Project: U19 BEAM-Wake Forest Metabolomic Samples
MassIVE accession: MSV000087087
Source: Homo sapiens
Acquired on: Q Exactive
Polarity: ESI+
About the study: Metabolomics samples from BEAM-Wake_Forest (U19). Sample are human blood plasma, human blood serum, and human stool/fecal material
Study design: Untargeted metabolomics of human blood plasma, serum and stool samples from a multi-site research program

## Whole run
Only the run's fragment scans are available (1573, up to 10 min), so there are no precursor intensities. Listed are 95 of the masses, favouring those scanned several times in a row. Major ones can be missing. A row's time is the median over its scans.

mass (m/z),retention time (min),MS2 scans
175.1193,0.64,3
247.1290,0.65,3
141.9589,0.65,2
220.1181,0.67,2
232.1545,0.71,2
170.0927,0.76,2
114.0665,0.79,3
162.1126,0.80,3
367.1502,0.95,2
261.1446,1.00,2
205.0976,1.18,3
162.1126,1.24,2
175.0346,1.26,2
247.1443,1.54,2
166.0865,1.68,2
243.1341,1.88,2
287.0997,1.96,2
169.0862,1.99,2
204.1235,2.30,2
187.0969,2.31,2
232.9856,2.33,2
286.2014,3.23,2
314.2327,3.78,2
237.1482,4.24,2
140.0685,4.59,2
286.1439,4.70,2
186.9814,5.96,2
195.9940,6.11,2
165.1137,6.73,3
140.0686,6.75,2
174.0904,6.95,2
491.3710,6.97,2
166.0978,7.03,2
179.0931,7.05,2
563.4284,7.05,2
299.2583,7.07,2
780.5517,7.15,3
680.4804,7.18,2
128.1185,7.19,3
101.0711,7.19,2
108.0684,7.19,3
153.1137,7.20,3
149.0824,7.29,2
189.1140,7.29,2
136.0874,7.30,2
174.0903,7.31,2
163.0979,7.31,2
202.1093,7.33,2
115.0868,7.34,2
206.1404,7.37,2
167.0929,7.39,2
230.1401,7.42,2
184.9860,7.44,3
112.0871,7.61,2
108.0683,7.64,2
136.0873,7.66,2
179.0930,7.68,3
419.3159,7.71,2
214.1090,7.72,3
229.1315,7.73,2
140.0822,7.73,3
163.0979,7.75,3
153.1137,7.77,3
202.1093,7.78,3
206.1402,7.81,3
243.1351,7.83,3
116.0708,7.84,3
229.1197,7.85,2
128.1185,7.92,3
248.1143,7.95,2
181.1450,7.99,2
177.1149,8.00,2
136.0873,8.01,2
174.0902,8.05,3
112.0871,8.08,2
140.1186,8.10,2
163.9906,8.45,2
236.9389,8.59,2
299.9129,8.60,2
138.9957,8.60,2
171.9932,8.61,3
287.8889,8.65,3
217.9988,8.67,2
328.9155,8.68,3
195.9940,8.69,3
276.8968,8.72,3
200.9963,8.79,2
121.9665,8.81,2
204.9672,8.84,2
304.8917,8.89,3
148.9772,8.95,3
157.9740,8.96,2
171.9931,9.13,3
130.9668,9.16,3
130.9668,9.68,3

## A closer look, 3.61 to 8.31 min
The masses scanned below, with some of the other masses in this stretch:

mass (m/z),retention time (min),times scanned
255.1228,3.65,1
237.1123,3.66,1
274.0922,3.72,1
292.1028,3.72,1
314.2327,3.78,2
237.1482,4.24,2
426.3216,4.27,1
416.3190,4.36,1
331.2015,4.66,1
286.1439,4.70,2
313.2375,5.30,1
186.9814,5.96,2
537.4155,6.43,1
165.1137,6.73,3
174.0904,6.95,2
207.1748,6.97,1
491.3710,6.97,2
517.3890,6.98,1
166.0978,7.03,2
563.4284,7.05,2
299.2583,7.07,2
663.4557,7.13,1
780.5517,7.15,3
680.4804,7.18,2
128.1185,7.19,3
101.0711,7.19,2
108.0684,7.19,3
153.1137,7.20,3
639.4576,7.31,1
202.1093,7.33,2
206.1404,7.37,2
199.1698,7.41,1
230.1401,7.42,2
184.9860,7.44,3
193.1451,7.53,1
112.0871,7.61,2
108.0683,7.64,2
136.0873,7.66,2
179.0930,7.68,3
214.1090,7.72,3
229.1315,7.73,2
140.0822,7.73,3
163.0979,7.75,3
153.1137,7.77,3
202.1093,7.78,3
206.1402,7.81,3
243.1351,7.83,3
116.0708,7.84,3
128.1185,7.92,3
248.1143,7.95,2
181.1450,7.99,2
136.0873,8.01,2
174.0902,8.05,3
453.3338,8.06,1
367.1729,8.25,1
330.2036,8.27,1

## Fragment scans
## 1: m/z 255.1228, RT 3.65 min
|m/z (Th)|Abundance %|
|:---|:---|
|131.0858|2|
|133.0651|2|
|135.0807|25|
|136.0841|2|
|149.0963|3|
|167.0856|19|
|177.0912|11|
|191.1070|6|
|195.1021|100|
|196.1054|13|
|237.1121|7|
Tentatively 3,4-dimethyl-5-carboxyethyl-2-furanbutanoic acid, Cc1c(CCCC(=O)O)oc(CCC(=O)O)c1C (C13H18O5, [M+H]+).
Assigned peaks: 237.1121 C13H17O4+ (loss of H2O) | 195.1021 C11H15O3+ (loss of C2H4O2) | 191.1070 C12H15O2+ (loss of CH2O2 + H2O) | 177.0912 C11H13O2+ (loss of C2H6O3) | 135.0807 C9H11O+
Candidates for C13H18O5 [M+H]+, with the chance of each: 0.52 3,4-dimethyl-5-carboxyethyl-2-furanbutanoic acid, Cc1c(CCCC(=O)O)oc(CCC(=O)O)c1C | 0.20 4-methyl-5-carboxyethyl-2-furanpentanoic acid, Cc1cc(CCCCC(=O)O)oc1CCC(=O)O | 0.28 something else

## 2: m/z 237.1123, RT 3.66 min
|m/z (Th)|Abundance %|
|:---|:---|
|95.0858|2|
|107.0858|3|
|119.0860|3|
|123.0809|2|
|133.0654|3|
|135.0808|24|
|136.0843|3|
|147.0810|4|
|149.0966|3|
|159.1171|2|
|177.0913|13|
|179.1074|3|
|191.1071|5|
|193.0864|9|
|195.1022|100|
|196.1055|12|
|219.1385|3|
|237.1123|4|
Elutes with scan 1, and the two masses fit one molecule, C13H18O5, as [M+H]+ there and [M+H-H2O]+ here. That would make the ion C13H17O4+.
Assigned peaks: 237.1123 precursor | 195.1022 C11H15O3+ (loss of C2H2O) | 193.0864 C11H13O3+ (loss of C2H4O) | 191.1071 C12H15O2+ (loss of CH2O2) | 177.0913 C11H13O2+ (loss of C2H4O2) | 135.0808 C9H11O+

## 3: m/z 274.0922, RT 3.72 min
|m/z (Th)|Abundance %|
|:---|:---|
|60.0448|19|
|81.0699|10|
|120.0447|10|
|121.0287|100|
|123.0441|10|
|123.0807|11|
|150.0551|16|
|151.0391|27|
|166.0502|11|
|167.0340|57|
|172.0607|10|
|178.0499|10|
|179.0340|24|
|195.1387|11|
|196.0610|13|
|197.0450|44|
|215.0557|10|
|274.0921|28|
The ion is C11H16NO7+.
Assigned peaks: 274.0921 precursor | 215.0557 C9H11O6+ (loss of C2H5NO) | 197.0450 C9H9O5+ (loss of C2H7NO2) | 196.0610 C9H10NO4+ (loss of C2H6O3) | 179.0340 C9H7O4+ | 178.0499 C9H8NO3+ | 172.0607 C7H10NO4+ | 167.0340 C8H7O4+ | 166.0502 C8H8NO3+ | 151.0391 C8H7O3+ | 150.0551 C8H8NO2+ | 123.0807 C8H11O+ | 123.0441 C7H7O2+ | 121.0287 C7H5O2+ | 120.0447 C7H6NO+ | 81.0699 C6H9+ | 60.0448 C2H6NO+

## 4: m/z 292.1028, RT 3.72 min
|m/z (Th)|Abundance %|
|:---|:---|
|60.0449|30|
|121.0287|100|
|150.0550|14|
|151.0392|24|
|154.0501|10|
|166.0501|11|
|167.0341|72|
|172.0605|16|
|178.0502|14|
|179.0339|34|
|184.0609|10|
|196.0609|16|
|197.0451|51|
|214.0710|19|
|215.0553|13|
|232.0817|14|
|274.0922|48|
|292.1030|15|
The ion is C11H18NO8+.
Assigned peaks: 292.1030 precursor | 274.0922 C11H16NO7+ (loss of H2O) | 232.0817 C9H14NO6+ (loss of C2H4O2) | 215.0553 C9H11O6+ (loss of C2H7NO2) | 214.0710 C9H12NO5+ (loss of C2H6O3) | 197.0451 C9H9O5+ | 196.0609 C9H10NO4+ | 184.0609 C8H10NO4+ | 179.0339 C9H7O4+ | 178.0502 C9H8NO3+ | 172.0605 C7H10NO4+ | 167.0341 C8H7O4+ | 166.0501 C8H8NO3+ | 154.0501 C7H8NO3+ | 151.0392 C8H7O3+ | 150.0550 C8H8NO2+ | 121.0287 C7H5O2+ | 60.0449 C2H6NO+

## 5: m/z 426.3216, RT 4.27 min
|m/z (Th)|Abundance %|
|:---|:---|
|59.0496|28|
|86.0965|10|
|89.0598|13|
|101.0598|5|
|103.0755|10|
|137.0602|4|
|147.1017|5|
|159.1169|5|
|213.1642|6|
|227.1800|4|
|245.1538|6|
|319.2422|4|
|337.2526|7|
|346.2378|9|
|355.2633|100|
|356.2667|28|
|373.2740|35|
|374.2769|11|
The ion is C24H44NO5+.
Assigned peaks: 373.2740 C24H37O3+ (loss of 2 H2O + NH3) | 355.2633 C24H35O2+ | 346.2378 C21H32NO3+ | 337.2526 C24H33O+ | 227.1800 C17H23+ | 213.1642 C16H21+ | 159.1169 C12H15+ | 147.1017 C7H15O3+ | 137.0602 C8H9O2+ | 103.0755 C5H11O2+ | 101.0598 C5H9O2+ | 59.0496 C3H7O+

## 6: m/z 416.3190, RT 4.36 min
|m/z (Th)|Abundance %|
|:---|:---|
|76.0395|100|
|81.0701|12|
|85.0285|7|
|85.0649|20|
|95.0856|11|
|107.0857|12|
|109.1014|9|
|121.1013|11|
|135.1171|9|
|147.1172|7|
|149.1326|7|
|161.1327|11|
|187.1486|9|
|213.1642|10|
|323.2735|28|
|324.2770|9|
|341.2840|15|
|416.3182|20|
Tentative formulas, best first: C23H46NO3S+, score 0.55. The first would be C23H45NO3S as [M+H]+. If C23H46NO3S+: peaks explained: 213.1642 C16H21+, 187.1486 C14H19+, 161.1327 C12H17+, 149.1326 C11H17+, 147.1172 C11H15+, 135.1171 C10H15+, 121.1013 C9H13+, 109.1014 C8H13+, 107.0857 C8H11+, 95.0856 C7H11+, 85.0649 C5H9O+, 85.0285 C4H5O2+, 81.0701 C6H9+, 76.0395 C2H6NO2+.

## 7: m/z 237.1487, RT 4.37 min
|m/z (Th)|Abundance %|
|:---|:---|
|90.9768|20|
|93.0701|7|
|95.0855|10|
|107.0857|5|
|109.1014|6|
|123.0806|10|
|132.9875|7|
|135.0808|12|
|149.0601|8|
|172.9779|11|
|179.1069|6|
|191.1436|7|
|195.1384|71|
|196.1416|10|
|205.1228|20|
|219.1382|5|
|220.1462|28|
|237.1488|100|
The ion is C14H21O3+.
Assigned peaks: 237.1488 precursor | 220.1462 C14H20O2+• | 219.1382 C14H19O2+ (loss of H2O) | 205.1228 C13H17O2+ (loss of CH4O) | 195.1384 C12H19O2+ (loss of C2H2O) | 191.1436 C13H19O+ (loss of CH2O2) | 179.1069 C11H15O2+ (loss of C3H6O) | 149.0601 C9H9O2+ (loss of C5H12O) | 135.0808 C9H11O+ | 123.0806 C8H11O+ | 109.1014 C8H13+ | 107.0857 C8H11+ | 95.0855 C7H11+ | 93.0701 C7H9+

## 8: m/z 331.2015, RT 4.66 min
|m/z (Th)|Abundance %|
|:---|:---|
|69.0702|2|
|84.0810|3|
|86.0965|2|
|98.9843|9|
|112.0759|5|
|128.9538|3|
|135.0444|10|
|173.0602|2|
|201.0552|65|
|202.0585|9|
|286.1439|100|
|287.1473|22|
C19H27N2O3+; most likely C19H26N2O3 as [M+H]+. No structure assigned.
Assigned peaks: 286.1439 C17H20NO3+ (loss of C2H7N) | 201.0552 C12H9O3+ | 135.0444 C8H7O2+ | 112.0759 C6H10NO+

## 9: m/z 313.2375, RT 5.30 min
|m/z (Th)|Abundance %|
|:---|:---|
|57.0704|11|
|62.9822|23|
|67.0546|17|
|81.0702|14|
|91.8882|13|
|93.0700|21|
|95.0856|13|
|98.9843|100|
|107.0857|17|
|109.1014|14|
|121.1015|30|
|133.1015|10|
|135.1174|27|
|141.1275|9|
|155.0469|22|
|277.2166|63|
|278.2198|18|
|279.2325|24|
The ion is C18H33O4+.
Assigned peaks: 277.2166 C18H29O2+ (loss of 2 H2O) | 141.1275 C9H17O+ | 135.1174 C10H15+ | 133.1015 C10H13+ | 121.1015 C9H13+ | 109.1014 C8H13+ | 107.0857 C8H11+ | 95.0856 C7H11+ | 93.0700 C7H9+ | 81.0702 C6H9+ | 67.0546 C5H7+ | 57.0704 C4H9+

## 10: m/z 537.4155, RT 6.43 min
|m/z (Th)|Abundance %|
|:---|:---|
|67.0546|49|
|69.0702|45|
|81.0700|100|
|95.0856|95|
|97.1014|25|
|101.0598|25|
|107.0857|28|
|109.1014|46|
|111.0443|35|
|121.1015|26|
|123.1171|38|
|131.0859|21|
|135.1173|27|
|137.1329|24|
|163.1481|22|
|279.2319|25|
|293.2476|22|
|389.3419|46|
Formula only (level 4): C32H56O6, [M+H]+.
Assigned peaks: 389.3419 C26H45O2+ | 293.2476 C19H33O2+ | 279.2319 C18H31O2+ | 163.1481 C12H19+ | 137.1329 C10H17+ | 135.1173 C10H15+ | 131.0859 C10H11+ | 123.1171 C9H15+ | 121.1015 C9H13+ | 111.0443 C6H7O2+ | 109.1014 C8H13+ | 107.0857 C8H11+ | 101.0598 C5H9O2+ | 97.1014 C7H13+ | 95.0856 C7H11+ | 81.0700 C6H9+ | 69.0702 C5H9+ | 67.0546 C5H7+

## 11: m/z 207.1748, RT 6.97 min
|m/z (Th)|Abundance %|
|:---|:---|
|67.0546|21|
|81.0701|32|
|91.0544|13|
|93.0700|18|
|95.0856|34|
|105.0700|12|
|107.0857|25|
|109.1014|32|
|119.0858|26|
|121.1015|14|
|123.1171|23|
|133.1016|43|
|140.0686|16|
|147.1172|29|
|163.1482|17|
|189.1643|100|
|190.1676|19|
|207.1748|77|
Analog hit: b-Caryophyllene oxide | C=C1CCC2OC2(C)CCC2C1CC2(C)C | [M+H]+ | delta -14.0157 | -CH2. So [M+H]+ of C14H22O. Probably one CH2 fewer (demethylated form or lower homolog); the site is not known. Treat the relationship as a lead only.
Assigned peaks: 207.1748 precursor | 189.1643 C14H21+ (loss of H2O) | 163.1482 C12H19+ (loss of C2H4O) | 147.1172 C11H15+ (loss of C3H8O) | 133.1016 C10H13+ (loss of C4H10O) | 123.1171 C9H15+ (loss of C5H8O) | 121.1015 C9H13+ (loss of C5H10O) | 119.0858 C9H11+ (loss of C5H12O) | 109.1014 C8H13+ (loss of C6H10O) | 107.0857 C8H11+ | 105.0700 C8H9+ | 95.0856 C7H11+ | 93.0700 C7H9+ | 91.0544 C7H7+ | 81.0701 C6H9+ | 67.0546 C5H7+

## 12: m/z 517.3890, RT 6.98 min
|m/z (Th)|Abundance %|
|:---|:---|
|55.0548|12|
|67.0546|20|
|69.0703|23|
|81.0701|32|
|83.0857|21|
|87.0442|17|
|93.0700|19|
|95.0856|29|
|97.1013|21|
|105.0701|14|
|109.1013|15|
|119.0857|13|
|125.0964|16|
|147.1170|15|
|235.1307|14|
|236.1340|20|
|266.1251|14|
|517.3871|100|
Best ion formula, uncertain: C32H53O5+.
Assigned peaks: 517.3871 precursor | 147.1170 C11H15+ | 125.0964 C8H13O+ | 119.0857 C9H11+ | 109.1013 C8H13+ | 105.0701 C8H9+ | 97.1013 C7H13+ | 95.0856 C7H11+ | 93.0700 C7H9+ | 87.0442 C4H7O2+ | 83.0857 C6H11+ | 81.0701 C6H9+ | 69.0703 C5H9+ | 67.0546 C5H7+ | 55.0548 C4H7+

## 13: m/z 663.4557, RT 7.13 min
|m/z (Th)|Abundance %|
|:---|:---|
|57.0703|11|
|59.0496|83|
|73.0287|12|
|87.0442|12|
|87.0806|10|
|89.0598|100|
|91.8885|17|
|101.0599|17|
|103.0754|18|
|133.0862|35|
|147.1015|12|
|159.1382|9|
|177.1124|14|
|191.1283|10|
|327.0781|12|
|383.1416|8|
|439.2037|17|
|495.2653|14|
By mass alone: 159.1382 C9H19O2+, 147.1015 C7H15O3+, 133.0862 C6H13O3+, 103.0754 C5H11O2+, 101.0599 C5H9O2+, 89.0598 C4H9O2+, 87.0806 C5H11O+, 87.0442 C4H7O2+, 73.0287 C3H5O2+, 59.0496 C3H7O+, 57.0703 C4H9+. Often a marker: 133.0862 (polyethylene glycol unit), 89.0598 (polyethylene glycol unit); isomers are possible.

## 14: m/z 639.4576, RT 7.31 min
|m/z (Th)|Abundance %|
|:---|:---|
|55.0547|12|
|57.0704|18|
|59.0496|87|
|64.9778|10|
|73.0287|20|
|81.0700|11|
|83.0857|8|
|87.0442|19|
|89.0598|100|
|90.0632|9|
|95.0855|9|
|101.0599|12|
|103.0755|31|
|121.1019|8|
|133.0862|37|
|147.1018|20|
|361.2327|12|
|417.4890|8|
By mass alone: 147.1018 C7H15O3+, 133.0862 C6H13O3+, 121.1019 C9H13+, 103.0755 C5H11O2+, 101.0599 C5H9O2+, 95.0855 C7H11+, 89.0598 C4H9O2+, 87.0442 C4H7O2+, 83.0857 C6H11+, 81.0700 C6H9+, 73.0287 C3H5O2+, 59.0496 C3H7O+, 57.0704 C4H9+, 55.0547 C4H7+. Often a marker: 133.0862 (polyethylene glycol unit), 89.0598 (polyethylene glycol unit); isomers are possible. Tentative formulas, best first: C35H63N2O8+, score 0.45.

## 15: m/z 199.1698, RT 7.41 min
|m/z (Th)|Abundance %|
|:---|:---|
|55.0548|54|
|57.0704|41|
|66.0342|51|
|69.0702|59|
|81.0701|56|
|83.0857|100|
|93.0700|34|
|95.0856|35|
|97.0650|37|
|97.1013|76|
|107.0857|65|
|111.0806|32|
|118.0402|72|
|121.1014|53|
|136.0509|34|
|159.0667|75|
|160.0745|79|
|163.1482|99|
The ion is C12H23O2+.
Assigned peaks: 163.1482 C12H19+ (loss of 2 H2O) | 121.1014 C9H13+ | 111.0806 C7H11O+ (loss of C5H12O) | 107.0857 C8H11+ | 97.1013 C7H13+ | 97.0650 C6H9O+ | 95.0856 C7H11+ | 93.0700 C7H9+ | 83.0857 C6H11+ | 81.0701 C6H9+ | 69.0702 C5H9+ | 57.0704 C4H9+ | 55.0548 C4H7+

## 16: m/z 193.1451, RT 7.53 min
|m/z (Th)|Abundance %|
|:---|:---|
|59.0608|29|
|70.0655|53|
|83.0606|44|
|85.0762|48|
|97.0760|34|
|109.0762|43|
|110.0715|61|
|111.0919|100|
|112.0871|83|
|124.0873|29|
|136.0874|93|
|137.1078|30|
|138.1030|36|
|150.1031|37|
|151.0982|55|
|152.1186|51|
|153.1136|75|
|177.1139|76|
Best ion formula, uncertain: C10H17N4+.
Assigned peaks: 153.1136 C7H13N4+ (loss of C3H4) | 152.1186 C8H14N3+ (loss of C2H3N) | 151.0982 C7H11N4+ (loss of C3H6) | 150.1031 C8H12N3+ (loss of C2H5N) | 138.1030 C7H12N3+ (loss of C3H5N) | 137.1078 C8H13N2+ (loss of C2H4N2) | 136.0874 C7H10N3+ (loss of C3H7N) | 124.0873 C6H10N3+ (loss of C4H7N) | 112.0871 C5H10N3+ (loss of C5H7N) | 111.0919 C6H11N2+ (loss of C4H6N2) | 110.0715 C5H8N3+ (loss of C5H9N) | 109.0762 C6H9N2+ (loss of C4H8N2) | 97.0760 C5H9N2+ (loss of C5H8N2) | 85.0762 C4H9N2+ | 83.0606 C4H7N2+ | 70.0655 C4H8N+ | 59.0608 C2H7N2+

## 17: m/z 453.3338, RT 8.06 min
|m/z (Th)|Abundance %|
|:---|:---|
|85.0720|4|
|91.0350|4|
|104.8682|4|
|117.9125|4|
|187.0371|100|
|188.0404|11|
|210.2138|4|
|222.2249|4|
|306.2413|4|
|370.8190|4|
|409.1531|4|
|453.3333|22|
The ion is C28H46NaO3+. Another ion of the same compound would help confirm this.
Assigned peaks: 453.3333 precursor | 187.0371 C9H8NaO3+

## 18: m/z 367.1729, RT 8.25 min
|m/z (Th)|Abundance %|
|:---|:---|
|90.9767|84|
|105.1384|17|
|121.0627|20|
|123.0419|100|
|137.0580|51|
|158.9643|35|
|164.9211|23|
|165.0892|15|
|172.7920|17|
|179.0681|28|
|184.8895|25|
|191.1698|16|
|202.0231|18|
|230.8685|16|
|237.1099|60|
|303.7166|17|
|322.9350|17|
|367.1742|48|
Best ion formula, uncertain: C17H28NaO7+. This spectrum alone may not be enough to confirm it. Much of the strong signal is not assigned to this ion.

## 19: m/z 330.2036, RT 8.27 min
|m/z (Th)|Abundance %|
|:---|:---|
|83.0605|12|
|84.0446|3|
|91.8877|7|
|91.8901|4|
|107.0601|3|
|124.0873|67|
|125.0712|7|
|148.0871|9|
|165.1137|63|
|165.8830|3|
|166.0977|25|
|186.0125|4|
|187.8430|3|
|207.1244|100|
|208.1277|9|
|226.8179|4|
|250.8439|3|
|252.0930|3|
By mass alone: 166.0977 C8H12N3O+, 165.1137 C8H13N4+, 125.0712 C6H9N2O+, 124.0873 C6H10N3+, 83.0605 C4H7N2+. Tentative formulas, best first: C16H24N7O+, score 0.13.

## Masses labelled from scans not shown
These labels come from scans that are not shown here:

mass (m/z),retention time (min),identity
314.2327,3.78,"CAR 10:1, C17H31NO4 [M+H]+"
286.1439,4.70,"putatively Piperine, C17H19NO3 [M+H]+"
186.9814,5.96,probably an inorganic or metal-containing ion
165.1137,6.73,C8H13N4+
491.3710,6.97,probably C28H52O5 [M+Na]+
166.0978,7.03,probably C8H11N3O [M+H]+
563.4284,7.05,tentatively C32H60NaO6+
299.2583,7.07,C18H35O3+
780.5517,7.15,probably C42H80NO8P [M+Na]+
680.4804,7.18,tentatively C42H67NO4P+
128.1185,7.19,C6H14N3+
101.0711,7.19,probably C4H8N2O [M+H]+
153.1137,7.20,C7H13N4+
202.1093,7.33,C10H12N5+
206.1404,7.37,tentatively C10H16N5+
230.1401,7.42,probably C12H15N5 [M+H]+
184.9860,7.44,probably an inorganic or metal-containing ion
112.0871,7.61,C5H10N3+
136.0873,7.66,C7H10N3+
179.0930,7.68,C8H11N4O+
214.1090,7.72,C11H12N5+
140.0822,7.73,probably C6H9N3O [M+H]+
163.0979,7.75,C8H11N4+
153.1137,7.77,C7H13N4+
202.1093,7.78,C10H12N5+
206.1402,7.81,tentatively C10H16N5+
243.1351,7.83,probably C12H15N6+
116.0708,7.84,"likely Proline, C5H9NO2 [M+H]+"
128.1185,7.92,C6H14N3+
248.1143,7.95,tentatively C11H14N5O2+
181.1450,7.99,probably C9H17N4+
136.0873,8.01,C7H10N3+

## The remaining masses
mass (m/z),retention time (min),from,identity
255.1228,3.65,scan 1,"tentatively 3,4-dimethyl-5-carboxyethyl-2-furanbutanoic acid, C13H18O5 [M+H]+"
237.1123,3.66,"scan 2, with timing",probably [M+H-H2O]+ of the molecule that gives 255.1228 (C13H18O5)
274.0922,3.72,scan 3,C11H16NO7+
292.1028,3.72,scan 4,C11H18NO8+
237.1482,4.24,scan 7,C14H21O3+
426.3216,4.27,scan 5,C24H44NO5+
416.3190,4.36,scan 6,unassigned
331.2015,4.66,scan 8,probably C19H26N2O3 [M+H]+
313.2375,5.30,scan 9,C18H33O4+
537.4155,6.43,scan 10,probably C32H56O6 [M+H]+
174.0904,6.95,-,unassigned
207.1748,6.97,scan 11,probably C14H22O [M+H]+
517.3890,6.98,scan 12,tentatively C32H53O5+
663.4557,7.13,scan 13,unassigned
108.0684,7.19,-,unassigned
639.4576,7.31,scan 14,unassigned
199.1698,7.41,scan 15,C12H23O2+
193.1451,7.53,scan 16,tentatively C10H17N4+
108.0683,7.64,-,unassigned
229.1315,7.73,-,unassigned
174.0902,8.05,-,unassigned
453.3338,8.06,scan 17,probably C28H46NaO3+
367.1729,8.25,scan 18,tentatively C17H28NaO7+ (the spectrum may be mixed)
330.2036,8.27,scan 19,unassigned

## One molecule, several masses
- At 3.65 min, 2 masses probably come from one molecule, tentatively 3,4-dimethyl-5-carboxyethyl-2-furanbutanoic acid (C13H18O5): 255.1228 [M+H]+ and 237.1123 [M+H-H2O]+.